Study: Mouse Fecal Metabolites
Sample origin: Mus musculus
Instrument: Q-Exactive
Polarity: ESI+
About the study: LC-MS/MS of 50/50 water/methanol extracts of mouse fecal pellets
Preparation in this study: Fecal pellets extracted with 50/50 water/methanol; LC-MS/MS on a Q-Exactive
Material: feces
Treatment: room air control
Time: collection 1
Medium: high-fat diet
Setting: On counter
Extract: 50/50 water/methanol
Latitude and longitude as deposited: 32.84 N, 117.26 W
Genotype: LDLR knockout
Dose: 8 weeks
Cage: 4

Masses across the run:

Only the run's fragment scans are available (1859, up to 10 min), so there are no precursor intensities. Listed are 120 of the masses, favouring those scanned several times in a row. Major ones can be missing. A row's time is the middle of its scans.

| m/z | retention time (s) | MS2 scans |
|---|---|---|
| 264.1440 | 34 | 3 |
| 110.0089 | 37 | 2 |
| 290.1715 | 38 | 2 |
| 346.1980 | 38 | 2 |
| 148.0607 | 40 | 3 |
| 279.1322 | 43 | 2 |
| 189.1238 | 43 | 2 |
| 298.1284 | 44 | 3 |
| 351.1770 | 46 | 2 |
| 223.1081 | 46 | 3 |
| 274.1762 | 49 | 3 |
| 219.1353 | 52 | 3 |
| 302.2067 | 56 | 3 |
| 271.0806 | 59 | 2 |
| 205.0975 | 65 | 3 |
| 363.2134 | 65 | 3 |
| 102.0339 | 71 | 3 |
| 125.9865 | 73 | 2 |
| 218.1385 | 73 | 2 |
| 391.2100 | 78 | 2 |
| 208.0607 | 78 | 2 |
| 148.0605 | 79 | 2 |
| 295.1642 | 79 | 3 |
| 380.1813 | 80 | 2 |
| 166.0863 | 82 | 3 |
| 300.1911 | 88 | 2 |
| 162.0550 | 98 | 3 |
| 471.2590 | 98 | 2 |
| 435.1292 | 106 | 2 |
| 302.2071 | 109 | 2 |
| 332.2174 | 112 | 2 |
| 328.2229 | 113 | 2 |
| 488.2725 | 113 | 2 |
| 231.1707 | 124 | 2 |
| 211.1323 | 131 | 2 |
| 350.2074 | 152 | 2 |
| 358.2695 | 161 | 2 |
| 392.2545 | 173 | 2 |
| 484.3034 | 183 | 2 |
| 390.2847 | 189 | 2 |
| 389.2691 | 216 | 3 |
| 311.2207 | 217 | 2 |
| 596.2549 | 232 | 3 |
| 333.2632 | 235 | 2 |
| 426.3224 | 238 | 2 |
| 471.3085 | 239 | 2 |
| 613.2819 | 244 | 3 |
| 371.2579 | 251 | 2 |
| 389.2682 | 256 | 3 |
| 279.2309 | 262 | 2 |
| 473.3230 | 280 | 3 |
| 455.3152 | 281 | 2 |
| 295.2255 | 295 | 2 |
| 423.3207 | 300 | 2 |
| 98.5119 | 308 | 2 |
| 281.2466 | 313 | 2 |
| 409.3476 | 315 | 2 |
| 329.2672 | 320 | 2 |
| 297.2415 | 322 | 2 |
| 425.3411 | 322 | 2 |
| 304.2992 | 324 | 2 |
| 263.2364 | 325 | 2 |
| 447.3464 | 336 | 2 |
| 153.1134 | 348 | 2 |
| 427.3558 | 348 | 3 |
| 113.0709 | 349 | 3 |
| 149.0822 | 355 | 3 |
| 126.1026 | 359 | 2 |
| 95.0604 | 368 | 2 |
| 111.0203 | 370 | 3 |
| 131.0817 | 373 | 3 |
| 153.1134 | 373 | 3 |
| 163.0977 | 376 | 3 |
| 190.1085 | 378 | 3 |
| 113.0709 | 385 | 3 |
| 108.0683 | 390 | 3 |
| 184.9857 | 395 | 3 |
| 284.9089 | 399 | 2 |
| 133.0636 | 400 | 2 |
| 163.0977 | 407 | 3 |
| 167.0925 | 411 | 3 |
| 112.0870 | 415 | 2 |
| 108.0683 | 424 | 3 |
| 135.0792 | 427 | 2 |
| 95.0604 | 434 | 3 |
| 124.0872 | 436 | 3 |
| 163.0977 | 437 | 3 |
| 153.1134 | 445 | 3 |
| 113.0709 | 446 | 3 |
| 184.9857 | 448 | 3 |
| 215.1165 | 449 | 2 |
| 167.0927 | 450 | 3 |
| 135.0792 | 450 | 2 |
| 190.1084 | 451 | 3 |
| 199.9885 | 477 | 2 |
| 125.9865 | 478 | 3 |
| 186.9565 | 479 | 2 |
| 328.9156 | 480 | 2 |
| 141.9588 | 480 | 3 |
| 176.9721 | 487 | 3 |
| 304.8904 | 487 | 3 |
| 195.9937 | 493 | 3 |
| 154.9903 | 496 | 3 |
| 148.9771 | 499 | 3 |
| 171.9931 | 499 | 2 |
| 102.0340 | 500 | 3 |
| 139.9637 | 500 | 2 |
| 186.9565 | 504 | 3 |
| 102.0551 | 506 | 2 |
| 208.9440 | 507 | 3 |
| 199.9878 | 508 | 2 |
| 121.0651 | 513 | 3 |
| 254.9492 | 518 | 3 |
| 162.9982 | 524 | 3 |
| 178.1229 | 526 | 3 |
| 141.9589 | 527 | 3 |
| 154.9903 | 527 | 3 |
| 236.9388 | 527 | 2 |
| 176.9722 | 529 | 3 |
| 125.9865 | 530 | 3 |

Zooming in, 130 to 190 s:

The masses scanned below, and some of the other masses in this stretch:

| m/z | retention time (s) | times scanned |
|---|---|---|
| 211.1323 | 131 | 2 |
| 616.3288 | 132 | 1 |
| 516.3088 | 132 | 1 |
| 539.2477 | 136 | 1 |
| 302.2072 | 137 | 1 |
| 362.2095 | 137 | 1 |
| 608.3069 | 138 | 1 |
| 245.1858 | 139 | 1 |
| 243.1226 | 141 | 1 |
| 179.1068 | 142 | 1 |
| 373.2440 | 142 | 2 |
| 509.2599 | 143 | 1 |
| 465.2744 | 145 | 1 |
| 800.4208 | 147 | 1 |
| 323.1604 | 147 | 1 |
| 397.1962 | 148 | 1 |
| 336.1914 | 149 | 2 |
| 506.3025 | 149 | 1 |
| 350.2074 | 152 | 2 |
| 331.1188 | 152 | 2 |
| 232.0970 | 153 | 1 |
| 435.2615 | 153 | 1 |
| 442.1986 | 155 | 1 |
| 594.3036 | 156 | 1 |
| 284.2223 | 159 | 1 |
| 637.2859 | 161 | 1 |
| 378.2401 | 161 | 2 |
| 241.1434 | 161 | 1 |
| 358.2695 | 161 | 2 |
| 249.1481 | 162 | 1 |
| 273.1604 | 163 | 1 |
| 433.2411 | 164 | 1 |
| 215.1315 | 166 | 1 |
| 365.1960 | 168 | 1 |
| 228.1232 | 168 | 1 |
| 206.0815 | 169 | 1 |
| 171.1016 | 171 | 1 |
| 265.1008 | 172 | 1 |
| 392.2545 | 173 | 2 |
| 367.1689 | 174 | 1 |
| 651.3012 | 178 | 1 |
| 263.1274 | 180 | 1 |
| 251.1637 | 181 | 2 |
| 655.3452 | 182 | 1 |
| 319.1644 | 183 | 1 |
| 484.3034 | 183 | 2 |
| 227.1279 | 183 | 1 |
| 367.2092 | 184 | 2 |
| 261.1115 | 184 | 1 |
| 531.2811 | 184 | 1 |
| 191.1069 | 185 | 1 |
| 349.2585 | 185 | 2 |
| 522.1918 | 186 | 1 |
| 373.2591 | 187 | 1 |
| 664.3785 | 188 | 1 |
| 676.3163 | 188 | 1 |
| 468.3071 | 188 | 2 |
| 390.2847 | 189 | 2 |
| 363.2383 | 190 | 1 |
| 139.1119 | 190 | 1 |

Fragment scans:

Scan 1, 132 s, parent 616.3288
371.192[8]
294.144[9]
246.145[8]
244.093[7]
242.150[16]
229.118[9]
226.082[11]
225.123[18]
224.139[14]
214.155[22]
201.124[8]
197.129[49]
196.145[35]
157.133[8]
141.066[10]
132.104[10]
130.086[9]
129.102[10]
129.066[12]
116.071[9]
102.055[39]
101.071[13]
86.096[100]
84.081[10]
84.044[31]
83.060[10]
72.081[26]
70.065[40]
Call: Fragments: 197.129 C10H17N2O2+, 196.145 C10H18N3O+, 102.055 C4H8NO2+, 86.096 C5H12N+, 84.044 C4H6NO+, 70.065 C4H8N+. Likely formula C26H45N7O10 ([M+H]+, ion C26H46N7O10+). Estimated probability 0.97.

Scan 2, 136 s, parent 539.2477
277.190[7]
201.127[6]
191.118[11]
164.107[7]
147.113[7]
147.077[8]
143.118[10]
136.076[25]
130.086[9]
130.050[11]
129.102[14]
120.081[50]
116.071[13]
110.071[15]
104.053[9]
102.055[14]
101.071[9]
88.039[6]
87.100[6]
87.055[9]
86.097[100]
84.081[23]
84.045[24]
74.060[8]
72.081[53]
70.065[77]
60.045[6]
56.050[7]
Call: Tentative composition C26H36N4NaO7+. This ion alone may not settle the call. Estimated probability 0.75.

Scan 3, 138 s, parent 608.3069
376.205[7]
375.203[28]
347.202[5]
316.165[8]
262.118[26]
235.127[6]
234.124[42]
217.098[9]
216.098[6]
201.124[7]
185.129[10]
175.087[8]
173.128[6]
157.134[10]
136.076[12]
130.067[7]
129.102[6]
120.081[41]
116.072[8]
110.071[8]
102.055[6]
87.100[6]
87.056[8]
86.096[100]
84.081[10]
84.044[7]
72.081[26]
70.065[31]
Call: Assigned ions: 262.118 C13H16N3O3+, 234.124 C12H16N3O2+, 120.081 C8H10N+, 86.096 C5H12N+, 72.081 C4H10N+, 70.065 C4H8N+. Likely formula C27H41N7O9 ([M+H]+, ion C27H42N7O9+). Estimated probability 0.97. Likely class: Polypeptides.

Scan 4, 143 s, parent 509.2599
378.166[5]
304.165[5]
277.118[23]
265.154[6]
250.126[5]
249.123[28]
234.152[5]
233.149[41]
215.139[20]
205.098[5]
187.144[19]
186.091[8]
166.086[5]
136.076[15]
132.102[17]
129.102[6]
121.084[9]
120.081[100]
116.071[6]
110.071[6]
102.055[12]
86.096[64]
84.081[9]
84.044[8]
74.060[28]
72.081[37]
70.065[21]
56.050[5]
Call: Fragments: 233.149 C10H21N2O4+, 120.081 C8H10N+, 86.096 C5H12N+, 72.081 C4H10N+. Likely formula C24H36N4O8 ([M+H]+, ion C24H37N4O8+). Estimated probability 0.95.

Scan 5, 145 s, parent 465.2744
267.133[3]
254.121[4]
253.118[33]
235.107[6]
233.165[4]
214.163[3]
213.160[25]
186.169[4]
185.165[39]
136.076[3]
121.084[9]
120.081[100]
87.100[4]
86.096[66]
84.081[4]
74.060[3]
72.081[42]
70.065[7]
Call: Assigned ions: 253.118 C12H17N2O4+, 213.160 C11H21N2O2+, 185.165 C10H21N2O+, 120.081 C8H10N+, 86.096 C5H12N+, 72.081 C4H10N+. Likely formula C23H36N4O6 ([M+H]+, ion C23H37N4O6+). Estimated probability 1.00. Likely class: Polypeptides.
Chance of each structure for C23H36N4O6 [M+H]+: CC(C)CC(NC(=O)C(N)C(C)C)C(=O)NC(Cc1ccccc1)C(=O)NC(CO)C(=O)O (in silico) 0.13 | CCC(C)C(NC(=O)C(N)C(C)C)C(=O)NC(Cc1ccccc1)C(=O)NC(CO)C(=O)O (in silico) 0.05 | none of these 0.82

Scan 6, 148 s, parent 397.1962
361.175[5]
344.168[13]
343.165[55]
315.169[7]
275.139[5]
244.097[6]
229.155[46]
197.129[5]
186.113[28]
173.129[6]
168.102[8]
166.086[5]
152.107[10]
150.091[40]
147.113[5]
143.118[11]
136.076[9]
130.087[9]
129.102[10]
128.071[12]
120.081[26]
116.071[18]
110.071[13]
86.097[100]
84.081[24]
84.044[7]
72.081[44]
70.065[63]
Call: Losses from the precursor: 3 H2O to 343.165. Fragments: 86.097 C5H12N+, 70.065 C4H8N+. Likely formula C19H28N2O7 ([M+H]+, ion C19H29N2O7+). Estimated probability 0.89.

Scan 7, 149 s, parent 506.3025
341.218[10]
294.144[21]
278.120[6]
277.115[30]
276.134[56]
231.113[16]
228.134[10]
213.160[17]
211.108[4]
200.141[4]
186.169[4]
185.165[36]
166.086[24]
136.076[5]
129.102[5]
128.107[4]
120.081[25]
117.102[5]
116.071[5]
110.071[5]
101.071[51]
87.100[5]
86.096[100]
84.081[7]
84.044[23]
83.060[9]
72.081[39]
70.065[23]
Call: Fragment formulas: 276.134 C14H18N3O3+, 101.071 C4H9N2O+, 86.096 C5H12N+. Likely formula C25H39N5O6 ([M+H]+, ion C25H40N5O6+). Estimated probability 0.99. Likely class: Polypeptides.
Chance of each structure for C25H39N5O6 [M+H]+: CCC(C)C(N)C(=O)NC(C(=O)NC(CCC(N)=O)C(=O)NC(Cc1ccccc1)C(=O)O)C(C)C (in silico) 0.20 | none of these 0.80

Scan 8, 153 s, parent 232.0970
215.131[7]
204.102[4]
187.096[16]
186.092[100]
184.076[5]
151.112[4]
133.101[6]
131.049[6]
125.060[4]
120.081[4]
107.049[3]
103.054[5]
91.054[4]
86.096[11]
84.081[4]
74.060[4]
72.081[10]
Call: Assigned ions: 186.092 C12H12NO+, 133.101 C10H13+. Composition C13H14NO3+; not identified further. Estimated probability 0.99.
Chance of each structure for C13H13NO3 [M+H]+: O=C(O)C(Cc1ccccc1)N1CC=CC1=O (in silico) 0.08 | 2-(furan-2-ylamino)-3-phenylpropanoic acid, O=C(O)C(Cc1ccccc1)Nc1ccco1 0.04 | none of these 0.88

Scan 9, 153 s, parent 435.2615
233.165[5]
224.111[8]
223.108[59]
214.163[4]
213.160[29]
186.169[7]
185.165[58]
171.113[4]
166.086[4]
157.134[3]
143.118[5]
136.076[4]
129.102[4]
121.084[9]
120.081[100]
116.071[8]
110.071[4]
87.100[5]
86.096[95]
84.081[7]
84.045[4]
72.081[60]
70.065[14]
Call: Fragment formulas: 120.081 C8H10N+, 86.096 C5H12N+, 72.081 C4H10N+. Likely formula C22H34N4O5 ([M+H]+, ion C22H35N4O5+). Estimated probability 0.99. Likely class: Polypeptides.
Chance of each structure for C22H34N4O5 [M+H]+: CC(C)CC(NC(=O)C(N)C(C)C)C(=O)NC(Cc1ccccc1)C(=O)NCC(=O)O (in silico) 0.12 | CCC(C)C(NC(=O)C(N)C(C)C)C(=O)NC(Cc1ccccc1)C(=O)NCC(=O)O (in silico) 0.03 | none of these 0.85

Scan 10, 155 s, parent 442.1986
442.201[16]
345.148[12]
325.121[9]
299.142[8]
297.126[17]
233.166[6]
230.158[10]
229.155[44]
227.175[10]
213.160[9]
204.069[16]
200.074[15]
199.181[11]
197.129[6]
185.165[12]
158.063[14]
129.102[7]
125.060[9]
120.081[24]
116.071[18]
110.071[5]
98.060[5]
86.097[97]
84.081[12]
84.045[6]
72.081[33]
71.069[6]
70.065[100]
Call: Low-mass fragments fit 120.081 C8H10N+, 116.071 C5H10NO2+, 86.097 C5H12N+, 72.081 C4H10N+, 70.065 C4H8N+. Possible markers: 120.081 (phenylalanine immonium), 86.097 (leucine or isoleucine immonium), 70.065 (proline immonium). Formula: undetermined. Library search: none.

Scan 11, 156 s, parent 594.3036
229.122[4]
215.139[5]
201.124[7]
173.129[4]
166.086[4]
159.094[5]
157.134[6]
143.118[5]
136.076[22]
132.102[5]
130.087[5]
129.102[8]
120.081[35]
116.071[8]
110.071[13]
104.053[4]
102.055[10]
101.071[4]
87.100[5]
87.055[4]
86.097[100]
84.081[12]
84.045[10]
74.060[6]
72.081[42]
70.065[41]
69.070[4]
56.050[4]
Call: Low-mass fragments fit 120.081 C8H10N+, 86.097 C5H12N+, 84.081 C5H10N+, 72.081 C4H10N+, 70.065 C4H8N+. Possible markers: 120.081 (phenylalanine immonium), 86.097 (leucine or isoleucine immonium), 70.065 (proline immonium). Formula: undetermined. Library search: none.

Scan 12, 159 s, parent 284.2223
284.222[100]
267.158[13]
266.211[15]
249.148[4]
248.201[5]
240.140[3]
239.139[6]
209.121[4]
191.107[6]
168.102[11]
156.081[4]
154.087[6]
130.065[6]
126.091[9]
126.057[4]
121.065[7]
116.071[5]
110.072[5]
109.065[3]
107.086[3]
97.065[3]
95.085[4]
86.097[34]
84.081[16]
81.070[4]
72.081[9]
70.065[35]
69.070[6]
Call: Fragment formulas: 86.097 C5H12N+, 70.065 C4H8N+. Composition C16H30NO3+; not identified further. Estimated probability 0.99.

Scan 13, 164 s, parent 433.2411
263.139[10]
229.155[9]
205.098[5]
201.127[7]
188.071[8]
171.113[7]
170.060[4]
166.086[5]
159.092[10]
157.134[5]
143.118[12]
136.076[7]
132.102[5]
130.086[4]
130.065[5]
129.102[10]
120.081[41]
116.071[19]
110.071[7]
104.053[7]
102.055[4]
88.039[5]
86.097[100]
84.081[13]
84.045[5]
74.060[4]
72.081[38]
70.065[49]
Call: Composition C22H33N4O5+; not identified further. This ion alone may not settle the call. Estimated probability 0.90.

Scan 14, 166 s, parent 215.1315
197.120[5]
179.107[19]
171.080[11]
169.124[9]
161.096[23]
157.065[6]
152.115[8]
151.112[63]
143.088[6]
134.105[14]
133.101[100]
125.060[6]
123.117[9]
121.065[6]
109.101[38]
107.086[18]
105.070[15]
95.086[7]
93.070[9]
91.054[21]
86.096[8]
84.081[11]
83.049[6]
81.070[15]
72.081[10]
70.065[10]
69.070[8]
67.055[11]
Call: Low-mass fragments fit 109.101 C8H13+, 107.086 C8H11+, 84.081 C5H10N+, 81.070 C6H9+, 67.055 C5H7+. Formula: undetermined. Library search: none.

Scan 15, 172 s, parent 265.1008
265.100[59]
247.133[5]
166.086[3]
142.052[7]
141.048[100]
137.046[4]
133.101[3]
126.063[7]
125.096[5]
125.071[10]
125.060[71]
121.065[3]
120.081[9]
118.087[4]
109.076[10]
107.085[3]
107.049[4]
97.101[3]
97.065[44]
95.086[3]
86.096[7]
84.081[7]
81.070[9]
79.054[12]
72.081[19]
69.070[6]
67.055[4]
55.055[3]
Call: Fragments: 141.048 C6H9N2S+, 125.060 C7H9O2+, 109.076 C6H9N2+, 97.065 C6H9O+, 79.054 C6H7+, 72.081 C4H10N+. Composition C13H17N2O2S+; not identified further. Estimated probability 0.91.

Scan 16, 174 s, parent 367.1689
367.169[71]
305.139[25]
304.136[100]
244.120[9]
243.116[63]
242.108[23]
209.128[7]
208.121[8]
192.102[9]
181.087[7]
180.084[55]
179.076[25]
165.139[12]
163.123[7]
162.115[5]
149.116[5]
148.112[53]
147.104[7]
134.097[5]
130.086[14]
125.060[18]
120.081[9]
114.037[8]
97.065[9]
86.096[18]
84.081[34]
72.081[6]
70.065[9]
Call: Low-mass fragments fit 165.139 C10H17N2+, 148.112 C10H14N+, 120.081 C8H10N+, 86.096 C5H12N+, 84.081 C5H10N+. Possible markers: 86.096 (leucine or isoleucine immonium), 84.081 (lysine or pipecolate immonium). Formula candidates: C18H27N2O4S+, score 0.33. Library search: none.

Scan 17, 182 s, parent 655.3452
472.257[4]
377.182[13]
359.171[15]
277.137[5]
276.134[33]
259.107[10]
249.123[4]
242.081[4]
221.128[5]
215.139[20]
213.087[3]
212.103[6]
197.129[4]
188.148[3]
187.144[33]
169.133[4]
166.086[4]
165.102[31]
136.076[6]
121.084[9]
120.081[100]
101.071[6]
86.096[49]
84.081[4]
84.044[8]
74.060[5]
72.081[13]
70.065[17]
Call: Assigned product ions: 276.134 C14H18N3O3+, 215.139 C10H19N2O3+, 187.144 C9H19N2O2+, 165.102 C9H13N2O+, 120.081 C8H10N+, 86.096 C5H12N+. Likely formula C33H46N6O8 ([M+H]+, ion C33H47N6O8+). Estimated probability 0.94. Likely class: Carboxylic acids and derivatives.

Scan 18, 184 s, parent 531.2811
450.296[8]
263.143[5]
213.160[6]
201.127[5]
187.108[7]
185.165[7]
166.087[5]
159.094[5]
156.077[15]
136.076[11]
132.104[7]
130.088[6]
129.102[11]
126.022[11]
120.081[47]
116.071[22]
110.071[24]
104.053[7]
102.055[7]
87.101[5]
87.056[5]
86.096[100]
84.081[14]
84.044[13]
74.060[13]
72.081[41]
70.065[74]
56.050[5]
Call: Low-mass fragments fit 120.081 C8H10N+, 116.071 C5H10NO2+, 86.096 C5H12N+, 72.081 C4H10N+, 70.065 C4H8N+. Possible markers: 120.081 (phenylalanine immonium), 86.096 (leucine or isoleucine immonium), 70.065 (proline immonium). Formula: undetermined. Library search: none.

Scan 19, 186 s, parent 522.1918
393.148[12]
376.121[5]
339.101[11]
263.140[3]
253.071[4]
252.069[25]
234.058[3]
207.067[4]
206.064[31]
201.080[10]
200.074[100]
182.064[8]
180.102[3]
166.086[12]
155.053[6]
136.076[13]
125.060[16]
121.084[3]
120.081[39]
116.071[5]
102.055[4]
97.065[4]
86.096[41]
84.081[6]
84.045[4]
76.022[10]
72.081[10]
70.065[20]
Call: Losses from the precursor: C5H7NO3 to 393.148. Low-mass fragments fit 120.081 C8H10N+, 86.096 C5H12N+, 84.081 C5H10N+, 72.081 C4H10N+, 70.065 C4H8N+. Possible markers: 120.081 (phenylalanine immonium), 86.096 (leucine or isoleucine immonium), 70.065 (proline immonium). Formula: undetermined. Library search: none.

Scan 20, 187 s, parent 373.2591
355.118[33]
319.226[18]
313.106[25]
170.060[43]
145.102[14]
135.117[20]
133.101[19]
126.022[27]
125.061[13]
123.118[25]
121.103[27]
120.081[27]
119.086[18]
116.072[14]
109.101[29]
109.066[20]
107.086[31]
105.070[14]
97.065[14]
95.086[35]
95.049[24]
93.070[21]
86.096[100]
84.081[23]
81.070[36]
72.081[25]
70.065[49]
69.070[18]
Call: Losses from the precursor: 3 H2O to 319.226. Low-mass fragments fit 107.086 C8H11+, 95.086 C7H11+, 86.096 C5H12N+, 81.070 C6H9+, 70.065 C4H8N+. Possible markers: 86.096 (leucine or isoleucine immonium), 70.065 (proline immonium). Formula: undetermined. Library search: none.

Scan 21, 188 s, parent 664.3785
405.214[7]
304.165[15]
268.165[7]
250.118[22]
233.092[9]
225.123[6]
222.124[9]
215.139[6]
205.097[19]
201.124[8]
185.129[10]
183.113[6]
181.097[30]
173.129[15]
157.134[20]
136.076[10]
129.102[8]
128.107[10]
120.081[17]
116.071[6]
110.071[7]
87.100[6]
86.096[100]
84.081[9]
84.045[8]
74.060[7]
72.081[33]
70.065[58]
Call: Low-mass fragments fit 120.081 C8H10N+, 86.096 C5H12N+, 84.081 C5H10N+, 72.081 C4H10N+, 70.065 C4H8N+. Possible markers: 120.081 (phenylalanine immonium), 86.096 (leucine or isoleucine immonium), 70.065 (proline immonium). Formula: undetermined. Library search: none.

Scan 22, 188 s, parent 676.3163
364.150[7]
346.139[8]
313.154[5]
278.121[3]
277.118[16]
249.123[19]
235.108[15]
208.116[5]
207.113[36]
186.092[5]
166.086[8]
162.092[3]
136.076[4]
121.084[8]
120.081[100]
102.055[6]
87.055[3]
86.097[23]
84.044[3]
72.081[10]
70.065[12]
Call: Low-mass fragments fit 120.081 C8H10N+, 102.055 C4H8NO2+, 86.097 C5H12N+, 72.081 C4H10N+, 70.065 C4H8N+. Possible markers: 120.081 (phenylalanine immonium), 86.097 (leucine or isoleucine immonium). Formula: undetermined. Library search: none.

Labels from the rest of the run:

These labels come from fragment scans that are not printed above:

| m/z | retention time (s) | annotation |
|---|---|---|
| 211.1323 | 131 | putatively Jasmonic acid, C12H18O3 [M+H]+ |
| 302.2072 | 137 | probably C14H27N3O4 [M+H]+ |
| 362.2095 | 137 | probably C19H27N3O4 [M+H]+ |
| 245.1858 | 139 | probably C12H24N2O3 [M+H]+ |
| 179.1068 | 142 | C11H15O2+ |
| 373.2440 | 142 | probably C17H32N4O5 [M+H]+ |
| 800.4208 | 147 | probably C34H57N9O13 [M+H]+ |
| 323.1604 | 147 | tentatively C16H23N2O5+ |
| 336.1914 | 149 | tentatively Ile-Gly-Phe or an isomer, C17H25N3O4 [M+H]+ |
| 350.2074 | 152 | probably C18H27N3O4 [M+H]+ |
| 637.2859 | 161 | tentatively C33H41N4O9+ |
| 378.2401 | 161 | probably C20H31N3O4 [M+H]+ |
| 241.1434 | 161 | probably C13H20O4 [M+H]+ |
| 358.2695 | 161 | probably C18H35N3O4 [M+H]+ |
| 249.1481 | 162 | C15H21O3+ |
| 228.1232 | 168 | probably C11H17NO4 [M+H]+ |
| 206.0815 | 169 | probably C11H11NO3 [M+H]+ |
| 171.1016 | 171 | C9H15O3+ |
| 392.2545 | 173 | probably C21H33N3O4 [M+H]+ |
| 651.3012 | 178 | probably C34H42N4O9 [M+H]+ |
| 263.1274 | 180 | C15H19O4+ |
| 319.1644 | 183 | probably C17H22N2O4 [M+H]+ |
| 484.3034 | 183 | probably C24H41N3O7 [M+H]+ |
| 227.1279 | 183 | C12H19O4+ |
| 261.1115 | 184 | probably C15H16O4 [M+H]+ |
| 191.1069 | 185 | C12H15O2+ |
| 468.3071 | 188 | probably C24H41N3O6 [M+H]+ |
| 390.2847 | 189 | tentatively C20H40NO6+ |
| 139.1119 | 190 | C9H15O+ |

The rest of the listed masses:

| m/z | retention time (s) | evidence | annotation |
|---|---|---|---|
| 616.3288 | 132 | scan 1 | probably C26H45N7O10 [M+H]+ |
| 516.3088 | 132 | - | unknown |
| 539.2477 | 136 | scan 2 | tentatively C26H36N4NaO7+ |
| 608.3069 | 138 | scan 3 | probably C27H41N7O9 [M+H]+ |
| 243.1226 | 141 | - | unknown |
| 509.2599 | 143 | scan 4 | probably C24H36N4O8 [M+H]+ |
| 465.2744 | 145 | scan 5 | probably C23H36N4O6 [M+H]+ |
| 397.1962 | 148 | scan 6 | probably C19H28N2O7 [M+H]+ |
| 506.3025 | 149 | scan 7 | probably C25H39N5O6 [M+H]+ |
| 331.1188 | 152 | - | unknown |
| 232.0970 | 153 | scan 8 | C13H14NO3+ |
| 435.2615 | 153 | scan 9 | probably C22H34N4O5 [M+H]+ |
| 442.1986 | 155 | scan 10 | unknown |
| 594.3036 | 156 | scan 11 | unknown |
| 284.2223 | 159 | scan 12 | C16H30NO3+ |
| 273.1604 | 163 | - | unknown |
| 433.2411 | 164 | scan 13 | probably C22H33N4O5+ |
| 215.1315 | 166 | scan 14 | unknown |
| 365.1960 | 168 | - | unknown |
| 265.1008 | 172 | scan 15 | C13H17N2O2S+ |
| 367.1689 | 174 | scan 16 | unknown |
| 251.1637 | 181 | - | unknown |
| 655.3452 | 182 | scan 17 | probably C33H46N6O8 [M+H]+ |
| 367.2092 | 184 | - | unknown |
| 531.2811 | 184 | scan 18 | unknown |
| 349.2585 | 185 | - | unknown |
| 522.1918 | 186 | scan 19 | unknown |
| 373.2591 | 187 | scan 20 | unknown |
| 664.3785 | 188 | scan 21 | unknown |
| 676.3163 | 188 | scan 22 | unknown |
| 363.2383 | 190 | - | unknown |